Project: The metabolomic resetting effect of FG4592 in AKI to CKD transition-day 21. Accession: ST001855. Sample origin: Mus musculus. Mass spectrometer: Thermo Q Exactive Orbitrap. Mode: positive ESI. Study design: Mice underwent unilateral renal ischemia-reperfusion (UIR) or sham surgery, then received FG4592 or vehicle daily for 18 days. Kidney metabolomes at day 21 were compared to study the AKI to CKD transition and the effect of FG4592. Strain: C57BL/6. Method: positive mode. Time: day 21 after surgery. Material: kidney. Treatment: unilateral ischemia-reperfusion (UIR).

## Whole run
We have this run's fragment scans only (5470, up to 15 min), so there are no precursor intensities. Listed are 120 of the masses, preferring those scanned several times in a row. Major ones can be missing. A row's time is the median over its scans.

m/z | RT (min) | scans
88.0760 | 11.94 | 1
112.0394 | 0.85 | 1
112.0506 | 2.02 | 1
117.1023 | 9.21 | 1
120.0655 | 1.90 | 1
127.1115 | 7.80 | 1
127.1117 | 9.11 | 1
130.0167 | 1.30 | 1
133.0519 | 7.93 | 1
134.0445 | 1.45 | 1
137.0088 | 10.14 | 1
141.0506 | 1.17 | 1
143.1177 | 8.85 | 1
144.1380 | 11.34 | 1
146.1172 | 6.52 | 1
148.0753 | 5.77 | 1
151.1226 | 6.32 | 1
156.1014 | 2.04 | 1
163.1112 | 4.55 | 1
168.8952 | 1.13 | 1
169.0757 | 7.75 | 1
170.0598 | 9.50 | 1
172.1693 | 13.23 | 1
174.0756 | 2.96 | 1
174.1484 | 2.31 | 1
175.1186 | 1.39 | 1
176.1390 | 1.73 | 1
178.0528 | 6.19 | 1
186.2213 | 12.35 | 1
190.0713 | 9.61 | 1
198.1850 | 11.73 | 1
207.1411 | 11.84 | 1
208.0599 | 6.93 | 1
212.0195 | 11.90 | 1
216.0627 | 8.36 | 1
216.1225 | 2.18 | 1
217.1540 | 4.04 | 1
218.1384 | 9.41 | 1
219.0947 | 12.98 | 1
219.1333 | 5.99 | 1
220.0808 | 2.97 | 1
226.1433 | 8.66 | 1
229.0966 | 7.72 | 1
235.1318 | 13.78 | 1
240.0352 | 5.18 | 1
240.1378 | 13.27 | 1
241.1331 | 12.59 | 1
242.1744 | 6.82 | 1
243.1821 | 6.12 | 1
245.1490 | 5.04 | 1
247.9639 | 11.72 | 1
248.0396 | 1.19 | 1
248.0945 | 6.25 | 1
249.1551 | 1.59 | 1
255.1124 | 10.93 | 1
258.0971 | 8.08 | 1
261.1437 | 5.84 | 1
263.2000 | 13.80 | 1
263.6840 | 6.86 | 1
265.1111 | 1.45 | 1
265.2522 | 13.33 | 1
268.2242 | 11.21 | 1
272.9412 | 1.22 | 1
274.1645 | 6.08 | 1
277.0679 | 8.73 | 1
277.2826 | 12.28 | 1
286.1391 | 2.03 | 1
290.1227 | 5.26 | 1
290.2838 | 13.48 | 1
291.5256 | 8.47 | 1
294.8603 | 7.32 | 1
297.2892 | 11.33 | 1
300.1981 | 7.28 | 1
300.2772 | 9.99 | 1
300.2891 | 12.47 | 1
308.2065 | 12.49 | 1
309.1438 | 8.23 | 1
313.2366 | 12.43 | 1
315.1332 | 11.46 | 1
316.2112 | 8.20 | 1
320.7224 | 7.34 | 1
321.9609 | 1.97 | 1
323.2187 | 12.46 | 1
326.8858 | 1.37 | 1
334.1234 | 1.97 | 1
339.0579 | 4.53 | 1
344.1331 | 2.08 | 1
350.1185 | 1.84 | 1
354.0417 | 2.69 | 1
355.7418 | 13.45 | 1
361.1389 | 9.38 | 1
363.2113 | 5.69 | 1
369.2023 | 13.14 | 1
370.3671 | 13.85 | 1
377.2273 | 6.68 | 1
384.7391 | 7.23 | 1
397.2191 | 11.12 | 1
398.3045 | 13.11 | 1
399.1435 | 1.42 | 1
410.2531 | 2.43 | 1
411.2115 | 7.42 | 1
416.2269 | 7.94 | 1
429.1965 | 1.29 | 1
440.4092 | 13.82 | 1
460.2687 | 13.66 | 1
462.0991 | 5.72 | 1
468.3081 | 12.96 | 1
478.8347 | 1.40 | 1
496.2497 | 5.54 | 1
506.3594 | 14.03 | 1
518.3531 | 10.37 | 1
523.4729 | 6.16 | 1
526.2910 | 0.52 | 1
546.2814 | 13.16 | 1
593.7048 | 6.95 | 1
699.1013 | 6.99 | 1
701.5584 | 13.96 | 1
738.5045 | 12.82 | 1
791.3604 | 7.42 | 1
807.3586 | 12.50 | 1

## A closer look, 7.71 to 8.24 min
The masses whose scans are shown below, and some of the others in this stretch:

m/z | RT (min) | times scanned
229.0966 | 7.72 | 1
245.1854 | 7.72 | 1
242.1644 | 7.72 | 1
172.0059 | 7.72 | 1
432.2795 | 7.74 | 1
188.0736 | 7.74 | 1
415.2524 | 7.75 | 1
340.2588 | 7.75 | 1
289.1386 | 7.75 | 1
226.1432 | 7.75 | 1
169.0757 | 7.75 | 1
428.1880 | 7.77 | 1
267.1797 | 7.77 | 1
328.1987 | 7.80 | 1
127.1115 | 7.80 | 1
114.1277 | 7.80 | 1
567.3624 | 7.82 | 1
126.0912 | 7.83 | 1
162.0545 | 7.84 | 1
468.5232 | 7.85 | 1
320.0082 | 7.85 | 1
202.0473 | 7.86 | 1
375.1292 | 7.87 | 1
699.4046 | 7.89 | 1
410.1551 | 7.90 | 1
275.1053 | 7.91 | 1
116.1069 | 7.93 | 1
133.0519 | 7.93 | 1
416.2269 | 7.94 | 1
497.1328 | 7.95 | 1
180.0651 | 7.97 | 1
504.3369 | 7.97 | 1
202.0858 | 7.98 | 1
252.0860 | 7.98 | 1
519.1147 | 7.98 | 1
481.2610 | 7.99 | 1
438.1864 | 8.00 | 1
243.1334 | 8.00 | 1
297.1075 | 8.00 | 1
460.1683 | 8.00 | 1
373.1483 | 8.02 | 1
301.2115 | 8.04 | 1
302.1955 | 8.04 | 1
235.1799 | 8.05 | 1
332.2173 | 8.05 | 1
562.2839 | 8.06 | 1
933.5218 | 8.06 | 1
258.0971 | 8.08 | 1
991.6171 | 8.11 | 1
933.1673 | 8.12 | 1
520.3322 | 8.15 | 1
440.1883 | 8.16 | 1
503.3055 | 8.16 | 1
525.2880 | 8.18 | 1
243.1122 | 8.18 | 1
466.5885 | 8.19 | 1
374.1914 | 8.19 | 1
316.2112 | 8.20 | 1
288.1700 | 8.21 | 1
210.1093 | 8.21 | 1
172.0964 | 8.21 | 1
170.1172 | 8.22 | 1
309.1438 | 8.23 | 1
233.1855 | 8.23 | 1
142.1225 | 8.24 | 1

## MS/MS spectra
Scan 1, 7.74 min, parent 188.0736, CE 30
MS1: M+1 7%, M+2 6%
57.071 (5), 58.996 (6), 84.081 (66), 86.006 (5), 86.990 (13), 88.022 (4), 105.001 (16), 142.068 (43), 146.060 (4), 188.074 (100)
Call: Composition C8H14NO2S+; not identified further. (p = 0.98). Class: Carboxylic acids and derivatives.
Peak assignments:
- 57.071 C4H9+
- 58.996 C2H3S+
- 84.081 C5H10N+
- 86.006 C3H4NS+
- 86.990 C3H3OS+
- 88.022 C3H6NS+
- 105.001 C3H5O2S+ (C5H9N lost)
- 142.068 C7H12NS+ (CH2O2 lost)
- 188.074 precursor

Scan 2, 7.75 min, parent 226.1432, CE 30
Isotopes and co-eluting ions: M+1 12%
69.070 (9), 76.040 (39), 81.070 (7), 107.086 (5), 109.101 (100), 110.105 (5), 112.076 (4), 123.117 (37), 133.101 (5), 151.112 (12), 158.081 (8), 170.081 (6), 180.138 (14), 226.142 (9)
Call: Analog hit: *N=CC(=O)O with * = one 8:1 acyl chain | [M+H]+ | delta +28.0313 | +C2H4. (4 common, 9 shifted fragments) Likely C12H19NO3, observed as [M+H]+. Treat the relationship as a lead only.
Peak assignments:
- 76.040 C2H6NO2+
- 81.070 C6H9+
- 107.086 C8H11+
- 109.101 C8H13+
- 123.117 C9H15+
- 133.101 C10H13+ (C2H7NO3 lost)
- 151.112 C10H15O+ (C2H5NO2 lost)
- 180.138 C11H18NO+ (CH2O2 lost)
- 226.142 precursor

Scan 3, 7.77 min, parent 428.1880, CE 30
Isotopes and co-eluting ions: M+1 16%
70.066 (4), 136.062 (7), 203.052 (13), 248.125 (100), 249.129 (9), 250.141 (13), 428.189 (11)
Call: Likely formula C18H31NO9 ([M+Na]+, ion C18H31NNaO9+). (p = 0.91).
Peak assignments:
- 70.066 C4H8N+
- 203.052 C6H12NaO6+
- 248.125 C12H19NNaO3+
- 250.141 C12H21NNaO3+
- 428.189 precursor

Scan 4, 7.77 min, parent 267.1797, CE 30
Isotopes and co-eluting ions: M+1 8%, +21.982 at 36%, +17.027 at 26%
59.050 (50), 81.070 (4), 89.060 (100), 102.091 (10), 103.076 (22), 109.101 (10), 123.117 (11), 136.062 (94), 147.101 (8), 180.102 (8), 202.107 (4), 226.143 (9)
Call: Likely formula C12H26O6 ([M+H]+, ion C12H27O6+). (p = 0.98). Class: Organooxygen compounds.
Peak assignments:
- 59.050 C3H7O+
- 81.070 C6H9+
- 89.060 C4H9O2+
- 103.076 C5H11O2+
- 109.101 C8H13+
- 123.117 C9H15+
- 147.101 C7H15O3+

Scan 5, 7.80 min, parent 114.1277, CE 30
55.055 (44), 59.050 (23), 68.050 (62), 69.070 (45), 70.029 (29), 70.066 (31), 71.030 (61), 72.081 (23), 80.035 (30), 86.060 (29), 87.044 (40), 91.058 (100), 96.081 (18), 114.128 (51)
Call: Likely formula C7H15N ([M+H]+, ion C7H16N+). The spectrum may be mixed.

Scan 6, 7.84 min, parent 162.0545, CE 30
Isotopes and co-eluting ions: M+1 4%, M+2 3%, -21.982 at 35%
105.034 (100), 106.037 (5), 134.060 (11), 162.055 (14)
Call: Composition C9H8NO2+; not identified further. (p = 0.99).
Structure candidates, most likely first:
- 2-phenyloxazol-5(4H)-one, O=C1CN=C(c2ccccc2)O1 as [M+H]+, p=0.17
- Hippuric acid, O=C(O)CNC(=O)c1ccccc1 as [M+H-H2O]+, p=0.05
- not listed, p=0.78
Peak assignments:
- 105.034 C7H5O+ (C2H3NO lost)
- 134.060 C8H8NO+ (CO lost)
- 162.055 precursor

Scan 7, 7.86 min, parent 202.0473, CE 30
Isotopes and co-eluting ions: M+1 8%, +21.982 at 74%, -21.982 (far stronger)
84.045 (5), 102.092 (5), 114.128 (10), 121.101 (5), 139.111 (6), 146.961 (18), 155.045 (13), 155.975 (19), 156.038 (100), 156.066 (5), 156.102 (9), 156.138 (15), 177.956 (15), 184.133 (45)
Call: Tentative composition C9H9NNaO3+. This ion alone may not settle the call.

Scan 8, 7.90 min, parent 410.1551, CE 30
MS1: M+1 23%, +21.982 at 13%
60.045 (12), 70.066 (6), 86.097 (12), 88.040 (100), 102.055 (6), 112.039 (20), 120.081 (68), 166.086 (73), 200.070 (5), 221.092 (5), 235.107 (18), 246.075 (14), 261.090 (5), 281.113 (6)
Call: Likely formula C18H23N3O8 ([M+H]+, ion C18H24N3O8+). (p = 1.00).
Structure candidates for C18H23N3O8 [M+H]+, most likely first:
- CC(=O)NC(CO)C(=O)NC(CC(=O)O)C(=O)NC(Cc1ccccc1)C(=O)O (in silico), p=0.12
- Glu-Asp-Phe, NC(CCC(=O)O)C(=O)NC(CC(=O)O)C(=O)NC(Cc1ccccc1)C(=O)O, p=0.04
- not listed, p=0.84
Peak assignments:
- 60.045 C2H6NO+
- 70.066 C4H8N+
- 86.097 C5H12N+
- 88.040 C3H6NO2+
- 102.055 C4H8NO2+
- 112.039 C5H6NO2+
- 120.081 C8H10N+
- 166.086 C9H12NO2+
- 200.070 C12H10NO2+
- 221.092 C11H13N2O3+
- 235.107 C12H15N2O3+
- 246.075 C13H12NO4+
- 281.113 C13H17N2O5+

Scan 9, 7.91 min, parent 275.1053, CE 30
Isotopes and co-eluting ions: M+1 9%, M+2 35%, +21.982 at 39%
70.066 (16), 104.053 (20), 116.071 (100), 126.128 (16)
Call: Likely formula C11H18N2O4S ([M+H]+, ion C11H19N2O4S+). (p = 0.98). Class: Carboxylic acids and derivatives.
Structure candidates for C11H18N2O4S [M+H]+, most likely first:
- CSCCC(NC=O)C(=O)N1CCCC1C(=O)O (in silico), p=0.23
- not listed, p=0.77
Peak assignments:
- 70.066 C4H8N+
- 104.053 C4H10NS+
- 116.071 C5H10NO2+
- 126.128 C8H16N+

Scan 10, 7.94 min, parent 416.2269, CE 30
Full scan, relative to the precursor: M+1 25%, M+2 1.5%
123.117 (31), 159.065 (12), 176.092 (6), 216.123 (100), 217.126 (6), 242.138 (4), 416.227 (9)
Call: Tentative composition C20H34NO8+. (p = 0.81).
Peak assignments:
- 123.117 C9H15+
- 159.065 C7H11O4+
- 176.092 C7H14NO4+
- 216.123 C10H18NO4+
- 242.138 C12H20NO4+
- 416.227 precursor

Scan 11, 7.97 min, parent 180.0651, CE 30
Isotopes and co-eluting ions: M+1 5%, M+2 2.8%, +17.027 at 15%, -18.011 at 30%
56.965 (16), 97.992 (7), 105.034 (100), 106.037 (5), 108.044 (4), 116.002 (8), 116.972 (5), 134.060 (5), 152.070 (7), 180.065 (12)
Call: Composition C9H10NO3+; not identified further. (p = 1.00).
Peak assignments:
- 105.034 C7H5O+ (C2H5NO2 lost)
- 108.044 C6H6NO+ (C3H4O2 lost)
- 134.060 C8H8NO+ (CH2O2 lost)
- 152.070 C8H10NO2+ (CO lost)
- 180.065 precursor

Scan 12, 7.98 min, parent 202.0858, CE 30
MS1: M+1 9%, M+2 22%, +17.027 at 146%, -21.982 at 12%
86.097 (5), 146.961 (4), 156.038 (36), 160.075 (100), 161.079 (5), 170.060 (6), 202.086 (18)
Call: Tentative composition C12H12NO2+. (p = 0.59).
Peak assignments:
- 160.075 C10H10NO+ (C2H2O lost)
- 170.060 C11H8NO+ (CH4O lost)
- 202.086 precursor

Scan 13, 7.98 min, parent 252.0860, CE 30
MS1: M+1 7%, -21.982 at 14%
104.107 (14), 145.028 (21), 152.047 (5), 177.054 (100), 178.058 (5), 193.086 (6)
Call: Composition C12H14NO5+; not identified further. (p = 0.99).
Peak assignments:
- 145.028 C9H5O2+
- 177.054 C10H9O3+ (C2H5NO2 lost)
- 193.086 C11H13O3+ (CHNO2 lost)

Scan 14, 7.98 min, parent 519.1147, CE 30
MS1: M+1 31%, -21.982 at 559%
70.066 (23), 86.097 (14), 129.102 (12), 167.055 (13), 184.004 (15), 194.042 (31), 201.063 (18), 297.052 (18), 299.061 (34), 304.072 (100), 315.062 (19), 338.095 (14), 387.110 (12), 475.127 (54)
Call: Likely formula C20H24N4O9S ([M+Na]+, ion C20H24N4NaO9S+). (p = 0.75). Class: Carboxylic acids and derivatives. This ion alone may not settle the call.
Peak assignments:
- 70.066 C4H8N+
- 86.097 C5H12N+
- 129.102 C6H13N2O+
- 167.055 C5H11O6+
- 194.042 C7H9NNaO4+
- 475.127 C19H24N4NaO7S+ (CO2 lost)

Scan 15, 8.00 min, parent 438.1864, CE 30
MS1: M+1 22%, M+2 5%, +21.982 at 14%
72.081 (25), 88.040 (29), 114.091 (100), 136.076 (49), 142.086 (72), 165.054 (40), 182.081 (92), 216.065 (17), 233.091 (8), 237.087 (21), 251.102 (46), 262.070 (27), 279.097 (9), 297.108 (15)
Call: Likely formula C20H27N3O8 ([M+H]+, ion C20H28N3O8+). (p = 0.96).
Structure candidates for C20H27N3O8 [M+H]+, most likely first:
- CC(=O)NC(C(=O)NC(CC(=O)O)C(=O)NC(Cc1ccc(O)cc1)C(=O)O)C(C)C (in silico), p=0.22
- not listed, p=0.78
Peak assignments:
- 72.081 C4H10N+
- 88.040 C3H6NO2+
- 114.091 C6H12NO+
- 136.076 C8H10NO+
- 142.086 C7H12NO2+
- 165.054 C9H9O3+
- 182.081 C9H12NO3+
- 216.065 C12H10NO3+
- 233.091 C12H13N2O3+
- 237.087 C11H13N2O4+
- 251.102 C12H15N2O4+
- 262.070 C13H12NO5+
- 279.097 C13H15N2O5+
- 297.108 C13H17N2O6+

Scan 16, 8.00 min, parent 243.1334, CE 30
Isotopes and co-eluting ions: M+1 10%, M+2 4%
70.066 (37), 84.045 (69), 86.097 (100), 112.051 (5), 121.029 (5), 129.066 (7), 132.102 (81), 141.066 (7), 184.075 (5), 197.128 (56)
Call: Composition C11H19N2O4+; not identified further. (p = 1.00).
Peak assignments:
- 70.066 C4H8N+
- 84.045 C4H6NO+
- 86.097 C5H12N+
- 121.029 C7H5O2+
- 129.066 C5H9N2O2+
- 132.102 C6H14NO2+
- 141.066 C6H9N2O2+
- 197.128 C10H17N2O2+ (CH2O2 lost)

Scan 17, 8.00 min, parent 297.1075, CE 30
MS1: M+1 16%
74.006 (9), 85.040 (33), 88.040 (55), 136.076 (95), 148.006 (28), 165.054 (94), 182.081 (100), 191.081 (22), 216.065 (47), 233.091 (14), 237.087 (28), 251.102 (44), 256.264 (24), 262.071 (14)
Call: Composition C13H17N2O6+; not identified further. (p = 1.00).
Peak assignments:
- 85.040 C3H5N2O+
- 88.040 C3H6NO2+
- 136.076 C8H10NO+
- 165.054 C9H9O3+
- 182.081 C9H12NO3+
- 191.081 C10H11N2O2+
- 216.065 C12H10NO3+
- 237.087 C11H13N2O4+ (C2H4O2 lost)
- 251.102 C12H15N2O4+ (CH2O2 lost)
- 262.071 C13H12NO5+ (H2O + NH3 lost)

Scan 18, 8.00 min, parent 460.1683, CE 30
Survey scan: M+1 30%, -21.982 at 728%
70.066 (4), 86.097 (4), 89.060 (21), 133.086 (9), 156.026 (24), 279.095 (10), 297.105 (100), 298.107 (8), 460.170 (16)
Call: Elutes with scan 15, and the two masses fit one molecule, C20H27N3O8, as [M+H]+ there and [M+Na]+ here. So this ion is probably C20H27N3NaO8+.
Peak assignments:
- 70.066 C4H8N+
- 86.097 C5H12N+
- 89.060 C4H9O2+
- 133.086 C6H13O3+
- 156.026 C4H7NNaO4+
- 279.095 C11H16N2NaO5+
- 297.105 C11H18N2NaO6+
- 460.170 precursor

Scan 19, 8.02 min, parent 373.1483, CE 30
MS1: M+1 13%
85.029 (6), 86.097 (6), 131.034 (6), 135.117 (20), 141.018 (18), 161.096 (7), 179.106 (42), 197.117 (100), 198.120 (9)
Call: Likely formula C17H24O9 ([M+H]+, ion C17H25O9+). (p = 0.98).
Structure candidates for C17H24O9 [M+H]+, most likely first:
- CC1(C)CC(OC2OC(C(=O)O)C(O)C(O)C2O)CC2(C)OC(=O)C=C12 (in silico), p=0.18
- not listed, p=0.82
Peak assignments:
- 85.029 C4H5O2+
- 131.034 C5H7O4+
- 135.117 C10H15+
- 141.018 C6H5O4+
- 161.096 C11H13O+
- 179.106 C11H15O2+
- 197.117 C11H17O3+

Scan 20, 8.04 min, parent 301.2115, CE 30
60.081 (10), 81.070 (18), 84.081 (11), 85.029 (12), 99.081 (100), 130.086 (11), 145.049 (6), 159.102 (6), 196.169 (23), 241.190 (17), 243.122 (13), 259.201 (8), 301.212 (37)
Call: Likely formula C15H28N2O4 ([M+H]+, ion C15H29N2O4+). (p = 0.79) The spectrum may be mixed.
Structure candidates for C15H28N2O4 [M+H]+, most likely first:
- CCCCCCC(=O)NCCCCC(NC(C)=O)C(=O)O (in silico), p=0.20
- not listed, p=0.80
Peak assignments:
- 60.081 C3H10N+
- 81.070 C6H9+
- 84.081 C5H10N+
- 85.029 C4H5O2+
- 99.081 C6H11O+
- 130.086 C6H12NO2+
- 145.049 C6H9O4+
- 159.102 C8H15O3+
- 196.169 C12H22NO+
- 241.190 C13H25N2O2+ (C2H4O2 lost)
- 259.201 C13H27N2O3+ (C2H2O lost)
- 301.212 precursor

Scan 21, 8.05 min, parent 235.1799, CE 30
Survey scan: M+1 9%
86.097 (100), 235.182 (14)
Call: Likely formula C14H22N2O ([M+H]+, ion C14H23N2O+). (p = 0.96).
Peak assignments:
- 86.097 C5H12N+
- 235.182 precursor

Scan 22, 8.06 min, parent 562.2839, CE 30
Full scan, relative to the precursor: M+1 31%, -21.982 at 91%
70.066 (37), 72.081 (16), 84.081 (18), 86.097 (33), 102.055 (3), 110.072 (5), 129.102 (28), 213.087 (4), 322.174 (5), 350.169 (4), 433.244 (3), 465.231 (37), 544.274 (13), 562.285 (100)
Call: Neutral losses: H2O to 544.274. Small ions: 129.102 C6H13N2O+, 102.055 C4H8NO2+, 86.097 C5H12N+, 84.081 C5H10N+, 72.081 C4H10N+, 70.066 C4H8N+.

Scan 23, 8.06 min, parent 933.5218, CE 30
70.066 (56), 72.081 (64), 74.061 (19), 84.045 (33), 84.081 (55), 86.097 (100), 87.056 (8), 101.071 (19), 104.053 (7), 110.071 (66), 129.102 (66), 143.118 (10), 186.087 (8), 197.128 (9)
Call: Small ions: 129.102 C6H13N2O+, 110.071 C5H8N3+, 101.071 C4H9N2O+, 87.056 C3H7N2O+, 86.097 C5H12N+, 84.081 C5H10N+, 84.045 C4H6NO+, 74.061 C3H8NO+, 72.081 C4H10N+, 70.066 C4H8N+. The spectrum may be mixed.

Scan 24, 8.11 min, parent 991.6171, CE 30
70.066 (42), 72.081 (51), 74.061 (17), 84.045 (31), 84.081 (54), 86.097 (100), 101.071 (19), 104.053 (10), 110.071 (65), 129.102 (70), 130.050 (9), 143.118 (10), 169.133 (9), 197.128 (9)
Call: Small ions: 130.050 C5H8NO3+, 129.102 C6H13N2O+, 110.071 C5H8N3+, 101.071 C4H9N2O+, 86.097 C5H12N+, 84.081 C5H10N+, 84.045 C4H6NO+, 74.061 C3H8NO+, 72.081 C4H10N+, 70.066 C4H8N+. The spectrum may be mixed.

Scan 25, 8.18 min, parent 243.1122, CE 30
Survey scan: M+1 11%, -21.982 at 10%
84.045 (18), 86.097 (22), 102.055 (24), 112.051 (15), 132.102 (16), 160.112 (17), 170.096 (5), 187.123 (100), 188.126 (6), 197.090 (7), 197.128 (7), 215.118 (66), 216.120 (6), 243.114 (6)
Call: Tentative composition C14H15N2O2+. (p = 0.72).
Structure candidates, most likely first:
- cyclo(-L-Phe-D-6-Hyp), O=C1C(Cc2ccccc2)N=C(O)C2(O)CCCN12 as [M+H-H2O]+, p=0.25
- cyclo(6,7-en-Pro-Phe), O=C1NC(Cc2ccccc2)C(=O)N2CCC=C12 as [M+H]+, p=0.15
- 3S-hydroxylcyclo(S-Pro-S-Phe), O=C1NC(Cc2ccccc2)C(=O)N2C(O)CCC12 as [M+H-H2O]+, p=0.07
- not listed, p=0.53
Peak assignments:
- 84.045 C4H6NO+
- 102.055 C4H8NO2+
- 160.112 C11H14N+ (C3HNO2 lost)
- 170.096 C12H12N+ (C2H3NO2 lost)
- 187.123 C12H15N2+ (C2O2 lost)
- 215.118 C13H15N2O+ (CO lost)
- 243.114 precursor

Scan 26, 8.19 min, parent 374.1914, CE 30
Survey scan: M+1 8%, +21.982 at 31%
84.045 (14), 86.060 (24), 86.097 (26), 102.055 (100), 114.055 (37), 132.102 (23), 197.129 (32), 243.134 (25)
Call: Likely formula C16H27N3O7 ([M+H]+, ion C16H28N3O7+). (p = 0.98).
Peak assignments:
- 84.045 C4H6NO+
- 86.060 C4H8NO+
- 86.097 C5H12N+
- 102.055 C4H8NO2+
- 114.055 C5H8NO2+
- 132.102 C6H14NO2+
- 197.129 C10H17N2O2+
- 243.134 C11H19N2O4+

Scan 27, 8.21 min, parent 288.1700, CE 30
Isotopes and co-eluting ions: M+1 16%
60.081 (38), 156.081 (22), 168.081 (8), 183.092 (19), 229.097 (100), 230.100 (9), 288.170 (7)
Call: Tentative composition C16H22N3O2+. (p = 0.59).
Structure candidates for C16H22N3O2 [M]+, most likely first:
- C[N+](C)(C)CC1NC(C(=O)O)Cc2c1[nH]c1ccccc21 (in silico), p=0.20
- not listed, p=0.80
Peak assignments:
- 60.081 C3H10N+
- 156.081 C11H10N+
- 168.081 C12H10N+
- 183.092 C12H11N2+
- 229.097 C13H13N2O2+ (C3H9N lost)
- 288.170 precursor

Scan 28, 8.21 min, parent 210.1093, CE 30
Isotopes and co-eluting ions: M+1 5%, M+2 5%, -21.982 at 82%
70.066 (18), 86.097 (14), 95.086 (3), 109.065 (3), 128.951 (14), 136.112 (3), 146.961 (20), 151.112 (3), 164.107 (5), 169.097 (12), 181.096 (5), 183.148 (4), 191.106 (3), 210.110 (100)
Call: Tentative composition C9H17NNaO3+. This ion alone may not settle the call.

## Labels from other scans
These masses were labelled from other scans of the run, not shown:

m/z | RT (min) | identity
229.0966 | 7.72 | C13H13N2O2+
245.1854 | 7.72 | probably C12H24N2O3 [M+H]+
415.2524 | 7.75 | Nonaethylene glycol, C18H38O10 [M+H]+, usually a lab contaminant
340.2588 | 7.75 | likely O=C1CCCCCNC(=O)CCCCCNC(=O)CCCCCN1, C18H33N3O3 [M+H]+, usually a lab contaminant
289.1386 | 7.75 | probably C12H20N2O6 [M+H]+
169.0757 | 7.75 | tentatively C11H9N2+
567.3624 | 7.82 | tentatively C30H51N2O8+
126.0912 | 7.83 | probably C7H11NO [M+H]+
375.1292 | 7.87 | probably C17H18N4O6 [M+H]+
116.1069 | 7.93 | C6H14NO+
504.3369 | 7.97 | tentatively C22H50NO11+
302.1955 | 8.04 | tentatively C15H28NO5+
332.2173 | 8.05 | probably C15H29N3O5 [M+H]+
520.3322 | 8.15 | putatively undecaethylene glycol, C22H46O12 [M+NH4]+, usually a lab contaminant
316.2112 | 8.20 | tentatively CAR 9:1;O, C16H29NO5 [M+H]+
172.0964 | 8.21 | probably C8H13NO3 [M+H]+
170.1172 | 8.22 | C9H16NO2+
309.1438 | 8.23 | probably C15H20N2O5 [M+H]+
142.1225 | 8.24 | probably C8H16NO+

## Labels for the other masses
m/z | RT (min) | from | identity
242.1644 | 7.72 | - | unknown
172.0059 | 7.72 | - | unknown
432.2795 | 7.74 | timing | probably [M+NH4]+ of the molecule that gives 415.2524 (Nonaethylene glycol), usually a lab contaminant
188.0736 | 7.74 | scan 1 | C8H14NO2S+
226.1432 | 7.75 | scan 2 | probably C12H19NO3 [M+H]+
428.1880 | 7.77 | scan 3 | probably C18H31NO9 [M+Na]+
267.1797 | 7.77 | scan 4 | probably C12H26O6 [M+H]+
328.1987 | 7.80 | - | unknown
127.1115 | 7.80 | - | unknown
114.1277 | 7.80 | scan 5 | probably C7H15N [M+H]+ (the spectrum may be mixed)
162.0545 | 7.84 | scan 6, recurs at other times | C9H8NO2+ (perhaps background, or a peak's tail)
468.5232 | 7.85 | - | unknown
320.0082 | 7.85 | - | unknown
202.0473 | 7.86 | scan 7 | tentatively C9H9NNaO3+
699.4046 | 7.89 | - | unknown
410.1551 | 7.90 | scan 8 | probably C18H23N3O8 [M+H]+
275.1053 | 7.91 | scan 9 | probably C11H18N2O4S [M+H]+
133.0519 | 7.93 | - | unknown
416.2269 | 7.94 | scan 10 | tentatively C20H34NO8+
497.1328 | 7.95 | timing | probably [M+H]+ of the molecule that gives 519.1147 (C20H24N4O9S)
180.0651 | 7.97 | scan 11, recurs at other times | C9H10NO3+ (perhaps background, or a peak's tail)
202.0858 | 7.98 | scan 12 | tentatively C12H12NO2+
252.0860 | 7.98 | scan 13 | C12H14NO5+
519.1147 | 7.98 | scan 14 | probably C20H24N4O9S [M+Na]+
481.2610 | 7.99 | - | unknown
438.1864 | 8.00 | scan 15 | probably C20H27N3O8 [M+H]+
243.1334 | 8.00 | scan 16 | C11H19N2O4+
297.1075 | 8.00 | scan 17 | C13H17N2O6+
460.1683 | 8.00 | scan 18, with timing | probably [M+Na]+ of the molecule that gives 438.1864 (C20H27N3O8)
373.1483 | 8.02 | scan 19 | probably C17H24O9 [M+H]+
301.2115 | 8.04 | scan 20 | probably C15H28N2O4 [M+H]+ (the spectrum may be mixed)
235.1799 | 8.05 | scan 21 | probably C14H22N2O [M+H]+
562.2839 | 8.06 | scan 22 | unknown
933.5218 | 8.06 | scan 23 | unknown
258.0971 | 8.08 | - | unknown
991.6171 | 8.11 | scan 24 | unknown
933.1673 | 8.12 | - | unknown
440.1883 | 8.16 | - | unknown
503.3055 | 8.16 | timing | probably [M+H]+ of the molecule that gives 520.3322 (putatively undecaethylene glycol), usually a lab contaminant
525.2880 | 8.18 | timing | probably [M+Na]+ of the molecule that gives 520.3322 (putatively undecaethylene glycol), usually a lab contaminant
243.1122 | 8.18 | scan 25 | tentatively C14H15N2O2+
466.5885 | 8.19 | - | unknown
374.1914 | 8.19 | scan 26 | probably C16H27N3O7 [M+H]+
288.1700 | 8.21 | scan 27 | tentatively C16H22N3O2+
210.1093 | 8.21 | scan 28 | tentatively C9H17NNaO3+
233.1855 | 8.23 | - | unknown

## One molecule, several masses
- At 7.75 min, 2 masses probably come from one molecule, Nonaethylene glycol (C18H38O10), usually a lab contaminant: 415.2524 [M+H]+ and 432.2795 [M+NH4]+.
- At 7.98 min, 2 masses probably come from one molecule, C20H24N4O9S: 519.1147 [M+Na]+ and 497.1328 [M+H]+.
- At 8.00 min, 2 masses probably come from one molecule, C20H27N3O8: 438.1864 [M+H]+ and 460.1683 [M+Na]+.
- At 8.15 min, 3 masses probably come from one molecule, putatively undecaethylene glycol (C22H46O12), usually a lab contaminant: 520.3322 [M+NH4]+, 503.3055 [M+H]+ and 525.2880 [M+Na]+.